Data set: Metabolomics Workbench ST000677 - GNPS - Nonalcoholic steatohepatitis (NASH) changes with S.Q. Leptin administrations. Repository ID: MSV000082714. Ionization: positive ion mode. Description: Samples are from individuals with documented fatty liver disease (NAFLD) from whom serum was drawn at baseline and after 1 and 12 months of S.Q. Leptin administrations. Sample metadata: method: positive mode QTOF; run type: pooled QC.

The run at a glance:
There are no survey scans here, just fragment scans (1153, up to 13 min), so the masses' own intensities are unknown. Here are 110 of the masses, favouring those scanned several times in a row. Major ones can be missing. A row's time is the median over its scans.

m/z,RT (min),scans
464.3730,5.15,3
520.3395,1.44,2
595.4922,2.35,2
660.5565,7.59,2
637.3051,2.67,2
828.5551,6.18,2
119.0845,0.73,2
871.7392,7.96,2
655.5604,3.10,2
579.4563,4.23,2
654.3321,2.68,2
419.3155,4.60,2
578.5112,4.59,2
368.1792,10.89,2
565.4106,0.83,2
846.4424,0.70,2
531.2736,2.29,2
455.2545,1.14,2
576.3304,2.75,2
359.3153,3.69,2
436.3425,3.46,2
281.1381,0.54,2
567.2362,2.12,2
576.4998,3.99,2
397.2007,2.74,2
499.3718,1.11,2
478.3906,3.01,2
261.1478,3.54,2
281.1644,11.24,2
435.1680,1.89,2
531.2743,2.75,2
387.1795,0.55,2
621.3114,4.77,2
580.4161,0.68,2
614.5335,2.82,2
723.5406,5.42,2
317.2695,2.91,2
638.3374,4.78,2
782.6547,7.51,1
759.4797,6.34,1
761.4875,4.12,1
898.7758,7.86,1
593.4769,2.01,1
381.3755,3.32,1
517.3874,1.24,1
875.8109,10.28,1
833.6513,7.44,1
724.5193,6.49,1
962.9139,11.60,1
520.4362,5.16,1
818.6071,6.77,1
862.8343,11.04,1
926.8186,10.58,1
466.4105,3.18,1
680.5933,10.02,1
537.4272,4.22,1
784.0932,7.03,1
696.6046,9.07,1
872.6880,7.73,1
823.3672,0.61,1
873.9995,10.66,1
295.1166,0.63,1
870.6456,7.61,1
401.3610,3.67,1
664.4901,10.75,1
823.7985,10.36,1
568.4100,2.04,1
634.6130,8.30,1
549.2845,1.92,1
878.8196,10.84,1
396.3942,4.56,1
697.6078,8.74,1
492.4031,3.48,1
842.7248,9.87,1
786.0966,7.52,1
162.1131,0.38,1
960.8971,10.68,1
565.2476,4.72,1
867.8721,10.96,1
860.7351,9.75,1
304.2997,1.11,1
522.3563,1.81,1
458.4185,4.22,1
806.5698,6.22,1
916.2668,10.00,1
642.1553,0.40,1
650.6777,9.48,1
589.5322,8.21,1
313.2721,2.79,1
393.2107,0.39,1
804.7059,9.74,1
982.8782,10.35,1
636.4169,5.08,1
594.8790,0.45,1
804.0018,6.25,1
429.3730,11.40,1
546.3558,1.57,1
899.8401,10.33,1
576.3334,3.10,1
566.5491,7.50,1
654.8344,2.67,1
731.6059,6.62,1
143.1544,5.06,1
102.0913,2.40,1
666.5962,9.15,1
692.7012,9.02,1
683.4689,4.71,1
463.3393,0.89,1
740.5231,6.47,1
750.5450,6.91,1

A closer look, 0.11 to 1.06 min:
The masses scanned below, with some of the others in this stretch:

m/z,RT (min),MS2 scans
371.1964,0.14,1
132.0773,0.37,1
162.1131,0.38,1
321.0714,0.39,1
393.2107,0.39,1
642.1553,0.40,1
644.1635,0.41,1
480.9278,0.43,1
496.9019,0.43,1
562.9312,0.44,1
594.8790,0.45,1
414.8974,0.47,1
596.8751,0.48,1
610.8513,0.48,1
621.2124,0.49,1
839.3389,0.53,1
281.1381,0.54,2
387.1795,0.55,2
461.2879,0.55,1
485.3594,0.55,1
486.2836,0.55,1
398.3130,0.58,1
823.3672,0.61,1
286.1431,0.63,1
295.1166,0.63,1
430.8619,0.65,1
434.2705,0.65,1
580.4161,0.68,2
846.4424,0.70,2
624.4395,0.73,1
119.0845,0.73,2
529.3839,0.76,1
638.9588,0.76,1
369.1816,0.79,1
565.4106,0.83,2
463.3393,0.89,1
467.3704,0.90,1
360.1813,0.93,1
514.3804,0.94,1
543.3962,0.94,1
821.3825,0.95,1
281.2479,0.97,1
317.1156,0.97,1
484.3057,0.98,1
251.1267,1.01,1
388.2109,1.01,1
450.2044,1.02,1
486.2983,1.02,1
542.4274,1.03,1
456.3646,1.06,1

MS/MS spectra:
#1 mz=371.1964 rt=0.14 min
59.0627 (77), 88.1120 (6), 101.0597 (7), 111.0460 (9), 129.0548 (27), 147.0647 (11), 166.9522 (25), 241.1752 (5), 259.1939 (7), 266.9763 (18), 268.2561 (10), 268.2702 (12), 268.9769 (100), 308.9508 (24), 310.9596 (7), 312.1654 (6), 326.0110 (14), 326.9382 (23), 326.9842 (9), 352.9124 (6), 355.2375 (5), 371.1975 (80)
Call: Low-mass fragments fit 129.0548 C6H9O3+, 88.1120 C5H14N+. Formula: undetermined. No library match.

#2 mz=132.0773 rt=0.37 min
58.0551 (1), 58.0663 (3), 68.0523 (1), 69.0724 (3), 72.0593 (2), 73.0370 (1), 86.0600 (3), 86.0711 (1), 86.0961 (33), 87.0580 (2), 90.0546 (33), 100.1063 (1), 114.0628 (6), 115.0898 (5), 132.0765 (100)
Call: Best structure, with high confidence: Creatine, CN(CC(=O)O)C(=N)N (C4H9N3O2, [M+H]+).

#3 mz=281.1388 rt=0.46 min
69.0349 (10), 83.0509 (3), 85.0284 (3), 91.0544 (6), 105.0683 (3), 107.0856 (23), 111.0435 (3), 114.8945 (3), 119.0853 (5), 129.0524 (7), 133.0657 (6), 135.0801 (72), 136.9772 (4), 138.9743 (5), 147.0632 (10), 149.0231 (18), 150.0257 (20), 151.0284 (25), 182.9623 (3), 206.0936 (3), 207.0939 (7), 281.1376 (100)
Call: Neutral losses: C6H10O4 to 135.0801. Low-mass fragments fit 119.0853 C9H11+, 107.0856 C8H11+, 91.0544 C7H7+. Formula: undetermined. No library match.

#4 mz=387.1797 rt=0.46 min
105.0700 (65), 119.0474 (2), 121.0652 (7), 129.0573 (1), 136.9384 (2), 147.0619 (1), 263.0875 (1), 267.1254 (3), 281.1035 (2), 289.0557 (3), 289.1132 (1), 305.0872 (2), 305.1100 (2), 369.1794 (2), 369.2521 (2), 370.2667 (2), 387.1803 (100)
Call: C22H27O6+; most likely C22H26O6 as [M+H]+. No structure assigned. A better scan would help confirm this. Estimated probability 0.83.
Chance of each structure for C22H26O6 [M+H]+:
Cc1ccc(C2OC3COC(c4ccc(C)cc4)OC3C(C(O)CO)O2)cc1 (41%)
Cc1ccc(C2OCC(C3OC(c4ccc(C)cc4)OC3C(O)CO)O2)cc1 (4%)
Cc1ccc(C2OCC(C(O)C(O)C3COC(c4ccc(C)cc4)O3)O2)cc1 (3%)
none of these (52%)
Peak formulas, by exact mass:
387.1803 = C22H27O6+ precursor
121.0652 = C8H9O+
105.0700 = C8H9+

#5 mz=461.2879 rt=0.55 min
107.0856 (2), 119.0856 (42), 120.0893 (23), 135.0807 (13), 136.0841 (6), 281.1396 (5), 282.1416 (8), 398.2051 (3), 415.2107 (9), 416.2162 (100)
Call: Low-mass fragments fit 135.0807 C9H11O+, 119.0856 C9H11+. Formula: undetermined. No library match.

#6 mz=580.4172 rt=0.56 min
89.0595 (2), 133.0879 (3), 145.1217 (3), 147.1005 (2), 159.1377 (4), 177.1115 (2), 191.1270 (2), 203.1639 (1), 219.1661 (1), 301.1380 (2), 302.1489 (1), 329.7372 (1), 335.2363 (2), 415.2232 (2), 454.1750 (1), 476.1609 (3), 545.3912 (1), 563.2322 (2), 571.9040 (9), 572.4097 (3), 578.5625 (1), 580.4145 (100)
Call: Low-mass fragments fit 89.0595 C4H9O2+. Commonly read as 89.0595 (polyethylene glycol unit), though other structures fit. Formula: undetermined. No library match.

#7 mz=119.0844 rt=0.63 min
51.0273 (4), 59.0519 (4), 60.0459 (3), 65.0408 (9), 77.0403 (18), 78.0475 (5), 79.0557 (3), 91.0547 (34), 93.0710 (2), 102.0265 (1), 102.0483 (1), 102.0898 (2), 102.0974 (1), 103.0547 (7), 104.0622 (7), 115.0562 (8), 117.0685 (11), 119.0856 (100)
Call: Low-mass fragments fit 103.0547 C8H7+, 91.0547 C7H7+. Commonly read as 91.0547 (benzyl or tropylium), though other structures fit. Formula: undetermined. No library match.

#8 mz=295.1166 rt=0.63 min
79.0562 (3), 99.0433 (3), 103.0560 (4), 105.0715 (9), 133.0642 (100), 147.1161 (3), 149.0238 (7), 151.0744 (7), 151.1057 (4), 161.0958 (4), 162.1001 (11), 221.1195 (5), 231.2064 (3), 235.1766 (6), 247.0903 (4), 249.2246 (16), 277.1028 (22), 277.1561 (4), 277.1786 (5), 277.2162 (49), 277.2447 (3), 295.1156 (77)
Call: Ion formula probably C15H19O6+. This spectrum alone may not be enough to confirm it. Estimated probability 0.65.
Chance of each structure for C15H18O6 [M+H]+:
COc1cc(O)c2c(c1)C1CC(O)C(O)CC1(C)OC2=O (16%)
none of these (84%)
Peak formulas, by exact mass:
295.1156 = C15H19O6+ precursor
149.0238 = C8H5O3+
133.0642 = C9H9O+

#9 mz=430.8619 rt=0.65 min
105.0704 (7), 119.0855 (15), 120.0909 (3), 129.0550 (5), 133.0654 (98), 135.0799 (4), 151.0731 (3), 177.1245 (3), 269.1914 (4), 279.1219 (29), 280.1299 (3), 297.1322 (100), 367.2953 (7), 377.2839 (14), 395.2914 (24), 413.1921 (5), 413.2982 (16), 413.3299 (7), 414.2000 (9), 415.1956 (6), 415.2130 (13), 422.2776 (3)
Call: Low-mass fragments fit 129.0550 C6H9O3+, 119.0855 C9H11+, 105.0704 C8H9+. Formula: undetermined. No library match.

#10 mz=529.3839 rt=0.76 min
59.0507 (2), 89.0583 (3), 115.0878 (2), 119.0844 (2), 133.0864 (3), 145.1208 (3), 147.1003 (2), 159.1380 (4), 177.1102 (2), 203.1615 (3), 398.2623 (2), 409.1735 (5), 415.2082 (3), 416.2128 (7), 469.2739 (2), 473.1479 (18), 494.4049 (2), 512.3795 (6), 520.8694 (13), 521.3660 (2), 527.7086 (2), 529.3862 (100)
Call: Low-mass fragments fit 133.0864 C6H13O3+. Commonly read as 133.0864 (polyethylene glycol unit), though other structures fit. Formula: undetermined. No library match.

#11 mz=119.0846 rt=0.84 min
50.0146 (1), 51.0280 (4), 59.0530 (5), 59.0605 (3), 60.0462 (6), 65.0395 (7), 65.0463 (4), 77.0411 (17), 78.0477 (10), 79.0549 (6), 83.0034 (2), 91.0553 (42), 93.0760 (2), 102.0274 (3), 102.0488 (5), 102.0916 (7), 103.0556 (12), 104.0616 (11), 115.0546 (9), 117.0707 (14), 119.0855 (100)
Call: Low-mass fragments fit 117.0707 C9H9+, 79.0549 C6H7+, 65.0395 C5H5+. Formula: undetermined. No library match.

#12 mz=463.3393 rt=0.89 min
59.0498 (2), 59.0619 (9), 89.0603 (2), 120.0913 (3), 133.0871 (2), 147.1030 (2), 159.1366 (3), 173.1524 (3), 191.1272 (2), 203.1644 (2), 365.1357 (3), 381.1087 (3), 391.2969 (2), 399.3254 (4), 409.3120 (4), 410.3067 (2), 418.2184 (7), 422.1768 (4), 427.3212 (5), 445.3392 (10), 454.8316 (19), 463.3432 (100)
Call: Low-mass fragments fit 89.0603 C4H9O2+, 59.0498 C3H7O+. Formula: undetermined. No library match.

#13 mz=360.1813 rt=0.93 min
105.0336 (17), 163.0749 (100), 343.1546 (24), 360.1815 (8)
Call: [M+NH4]+ of C20H22O5; a weak lead is Di(propylene glycol) dibenzoate, CC(COCC(C)OC(=O)c1ccccc1)OC(=O)c1ccccc1 or something close to it. Estimated probability 0.58.
Chance of each structure for C20H22O5 [M+NH4]+:
Di(propylene glycol) dibenzoate, CC(COCC(C)OC(=O)c1ccccc1)OC(=O)c1ccccc1 (40%)
3-(3-benzoyloxypropoxy)propyl benzoate, O=C(OCCCOCCCOC(=O)c1ccccc1)c1ccccc1 (8%)
2-(2-benzoyloxypropoxy)propyl benzoate, CC(COC(=O)c1ccccc1)OCC(C)OC(=O)c1ccccc1 (4%)
2-(1-benzoyloxypropan-2-yloxy)propyl benzoate, CC(COC(=O)c1ccccc1)OC(C)COC(=O)c1ccccc1 (3%)
none of these (45%)
Peak formulas, by exact mass:
360.1815 = C20H26NO5+ precursor
343.1546 = C20H23O5+
163.0749 = C10H11O2+
105.0336 = C7H5O+

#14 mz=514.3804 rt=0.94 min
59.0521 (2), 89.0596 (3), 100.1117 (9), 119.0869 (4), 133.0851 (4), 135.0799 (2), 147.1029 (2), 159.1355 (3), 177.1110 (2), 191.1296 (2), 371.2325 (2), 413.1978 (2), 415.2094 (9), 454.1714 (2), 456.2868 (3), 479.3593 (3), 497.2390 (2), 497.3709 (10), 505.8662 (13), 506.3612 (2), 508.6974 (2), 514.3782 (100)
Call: Low-mass fragments fit 100.1117 C6H14N+, 89.0596 C4H9O2+. Commonly read as 89.0596 (polyethylene glycol unit), though other structures fit. Formula: undetermined. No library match.

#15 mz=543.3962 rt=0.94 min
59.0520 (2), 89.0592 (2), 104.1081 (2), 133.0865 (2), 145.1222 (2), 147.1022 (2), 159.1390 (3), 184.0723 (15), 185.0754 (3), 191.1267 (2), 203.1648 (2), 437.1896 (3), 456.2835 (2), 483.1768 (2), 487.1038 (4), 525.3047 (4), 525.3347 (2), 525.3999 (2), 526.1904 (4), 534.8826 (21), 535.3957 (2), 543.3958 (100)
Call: Low-mass fragments fit 147.1022 C7H15O3+, 133.0865 C6H13O3+, 89.0592 C4H9O2+. Formula: undetermined. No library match.

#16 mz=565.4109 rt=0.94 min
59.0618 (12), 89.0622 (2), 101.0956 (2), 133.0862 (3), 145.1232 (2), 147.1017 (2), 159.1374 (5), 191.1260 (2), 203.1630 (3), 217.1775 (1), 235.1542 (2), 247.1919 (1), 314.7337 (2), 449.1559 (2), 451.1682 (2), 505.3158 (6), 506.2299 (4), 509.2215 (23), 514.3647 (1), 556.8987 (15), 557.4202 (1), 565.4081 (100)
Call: Low-mass fragments fit 145.1232 C8H17O2+, 133.0862 C6H13O3+. Formula: undetermined. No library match.

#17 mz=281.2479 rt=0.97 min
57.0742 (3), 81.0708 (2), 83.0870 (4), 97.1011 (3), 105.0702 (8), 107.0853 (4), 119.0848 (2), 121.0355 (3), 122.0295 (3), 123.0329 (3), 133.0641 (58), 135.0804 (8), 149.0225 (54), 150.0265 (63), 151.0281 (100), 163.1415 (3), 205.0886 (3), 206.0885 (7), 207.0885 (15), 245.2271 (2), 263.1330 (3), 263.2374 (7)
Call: Ion formula probably C18H33O2+. Another ion of the same compound would help confirm this. Some main peaks are unassigned, so the spectrum may be mixed.

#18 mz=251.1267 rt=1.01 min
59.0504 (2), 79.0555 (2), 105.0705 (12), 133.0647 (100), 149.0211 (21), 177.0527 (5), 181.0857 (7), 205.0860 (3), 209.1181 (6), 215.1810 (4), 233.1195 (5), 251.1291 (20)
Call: Ion formula probably C12H20NaO4+. This spectrum alone may not be enough to confirm it. Estimated probability 0.77.
Peak formulas, by exact mass:
209.1181 = C12H17O3+
181.0857 = C10H13O3+
177.0527 = C8H10NaO3+
149.0211 = C6H6NaO3+
133.0647 = C9H9O+
105.0705 = C8H9+

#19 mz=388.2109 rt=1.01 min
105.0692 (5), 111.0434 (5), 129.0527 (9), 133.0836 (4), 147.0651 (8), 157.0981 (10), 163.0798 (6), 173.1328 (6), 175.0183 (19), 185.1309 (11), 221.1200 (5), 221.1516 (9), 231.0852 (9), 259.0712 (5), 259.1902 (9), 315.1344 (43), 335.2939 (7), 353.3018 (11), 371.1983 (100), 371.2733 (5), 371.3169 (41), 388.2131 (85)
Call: Neutral losses: C8H13NO5 to 185.1309. Low-mass fragments fit 173.1328 C13H17+, 105.0692 C8H9+. Formula: undetermined. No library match.

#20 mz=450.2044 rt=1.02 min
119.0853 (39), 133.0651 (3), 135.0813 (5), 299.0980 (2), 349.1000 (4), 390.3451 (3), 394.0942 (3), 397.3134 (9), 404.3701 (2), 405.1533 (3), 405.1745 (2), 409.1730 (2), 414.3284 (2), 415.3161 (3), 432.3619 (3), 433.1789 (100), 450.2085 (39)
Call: Neutral losses: NH3 to 433.1789. Low-mass fragments fit 119.0853 C9H11+. Formula candidates: C22H32N3O5S+ 0.39; C30H28NO3+ 0.27. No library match.

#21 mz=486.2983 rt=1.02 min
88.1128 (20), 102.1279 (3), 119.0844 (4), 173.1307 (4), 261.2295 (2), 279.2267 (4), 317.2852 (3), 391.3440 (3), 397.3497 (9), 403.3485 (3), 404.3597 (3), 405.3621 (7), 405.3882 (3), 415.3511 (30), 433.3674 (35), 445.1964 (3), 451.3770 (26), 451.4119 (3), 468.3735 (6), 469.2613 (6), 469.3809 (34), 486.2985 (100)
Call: Low-mass fragments fit 102.1279 C6H16N+, 88.1128 C5H14N+. Formula: undetermined. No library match.

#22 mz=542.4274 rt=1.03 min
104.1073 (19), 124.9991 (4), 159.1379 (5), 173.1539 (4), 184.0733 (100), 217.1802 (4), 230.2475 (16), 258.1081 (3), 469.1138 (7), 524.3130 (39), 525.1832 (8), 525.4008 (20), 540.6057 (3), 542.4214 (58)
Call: Neutral losses: NH3 to 525.4008. Low-mass fragments fit 104.1073 C5H14NO+. Commonly read as 104.1073 (choline), though other structures fit. Formula: undetermined. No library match.

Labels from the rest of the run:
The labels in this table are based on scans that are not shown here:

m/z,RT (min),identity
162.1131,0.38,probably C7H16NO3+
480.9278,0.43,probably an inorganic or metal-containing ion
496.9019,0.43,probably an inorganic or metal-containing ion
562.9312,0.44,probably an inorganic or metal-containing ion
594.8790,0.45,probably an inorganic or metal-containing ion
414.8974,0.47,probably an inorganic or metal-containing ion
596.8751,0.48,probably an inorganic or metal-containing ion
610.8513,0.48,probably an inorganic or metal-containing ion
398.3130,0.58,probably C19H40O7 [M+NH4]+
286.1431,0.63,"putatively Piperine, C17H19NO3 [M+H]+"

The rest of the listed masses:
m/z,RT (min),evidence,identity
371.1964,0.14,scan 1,unknown
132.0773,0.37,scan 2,"likely Creatine, C4H9N3O2 [M+H]+"
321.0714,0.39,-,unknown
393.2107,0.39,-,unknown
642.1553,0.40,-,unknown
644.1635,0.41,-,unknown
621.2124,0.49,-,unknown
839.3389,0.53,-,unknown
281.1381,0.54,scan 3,unknown
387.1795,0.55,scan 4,probably C22H26O6 [M+H]+
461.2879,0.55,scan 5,unknown
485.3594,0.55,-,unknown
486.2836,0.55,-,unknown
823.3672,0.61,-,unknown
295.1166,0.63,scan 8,tentatively C15H19O6+
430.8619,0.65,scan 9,unknown
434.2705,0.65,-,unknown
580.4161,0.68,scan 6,unknown
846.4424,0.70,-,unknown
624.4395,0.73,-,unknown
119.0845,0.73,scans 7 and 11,unknown
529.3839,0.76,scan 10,unknown
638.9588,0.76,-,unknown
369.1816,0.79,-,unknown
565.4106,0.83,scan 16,unknown
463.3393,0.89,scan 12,unknown
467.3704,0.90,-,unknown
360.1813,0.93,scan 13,"tentatively Di(propylene glycol) dibenzoate or an isomer, C20H22O5 [M+NH4]+, usually a lab contaminant"
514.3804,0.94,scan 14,unknown
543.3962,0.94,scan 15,unknown
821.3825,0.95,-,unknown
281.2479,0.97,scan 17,tentatively C18H33O2+ (the spectrum may be mixed)
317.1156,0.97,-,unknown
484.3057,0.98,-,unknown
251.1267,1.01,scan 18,tentatively C12H20NaO4+
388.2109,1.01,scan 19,unknown
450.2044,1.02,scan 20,unknown
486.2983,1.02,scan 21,unknown
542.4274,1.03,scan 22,unknown
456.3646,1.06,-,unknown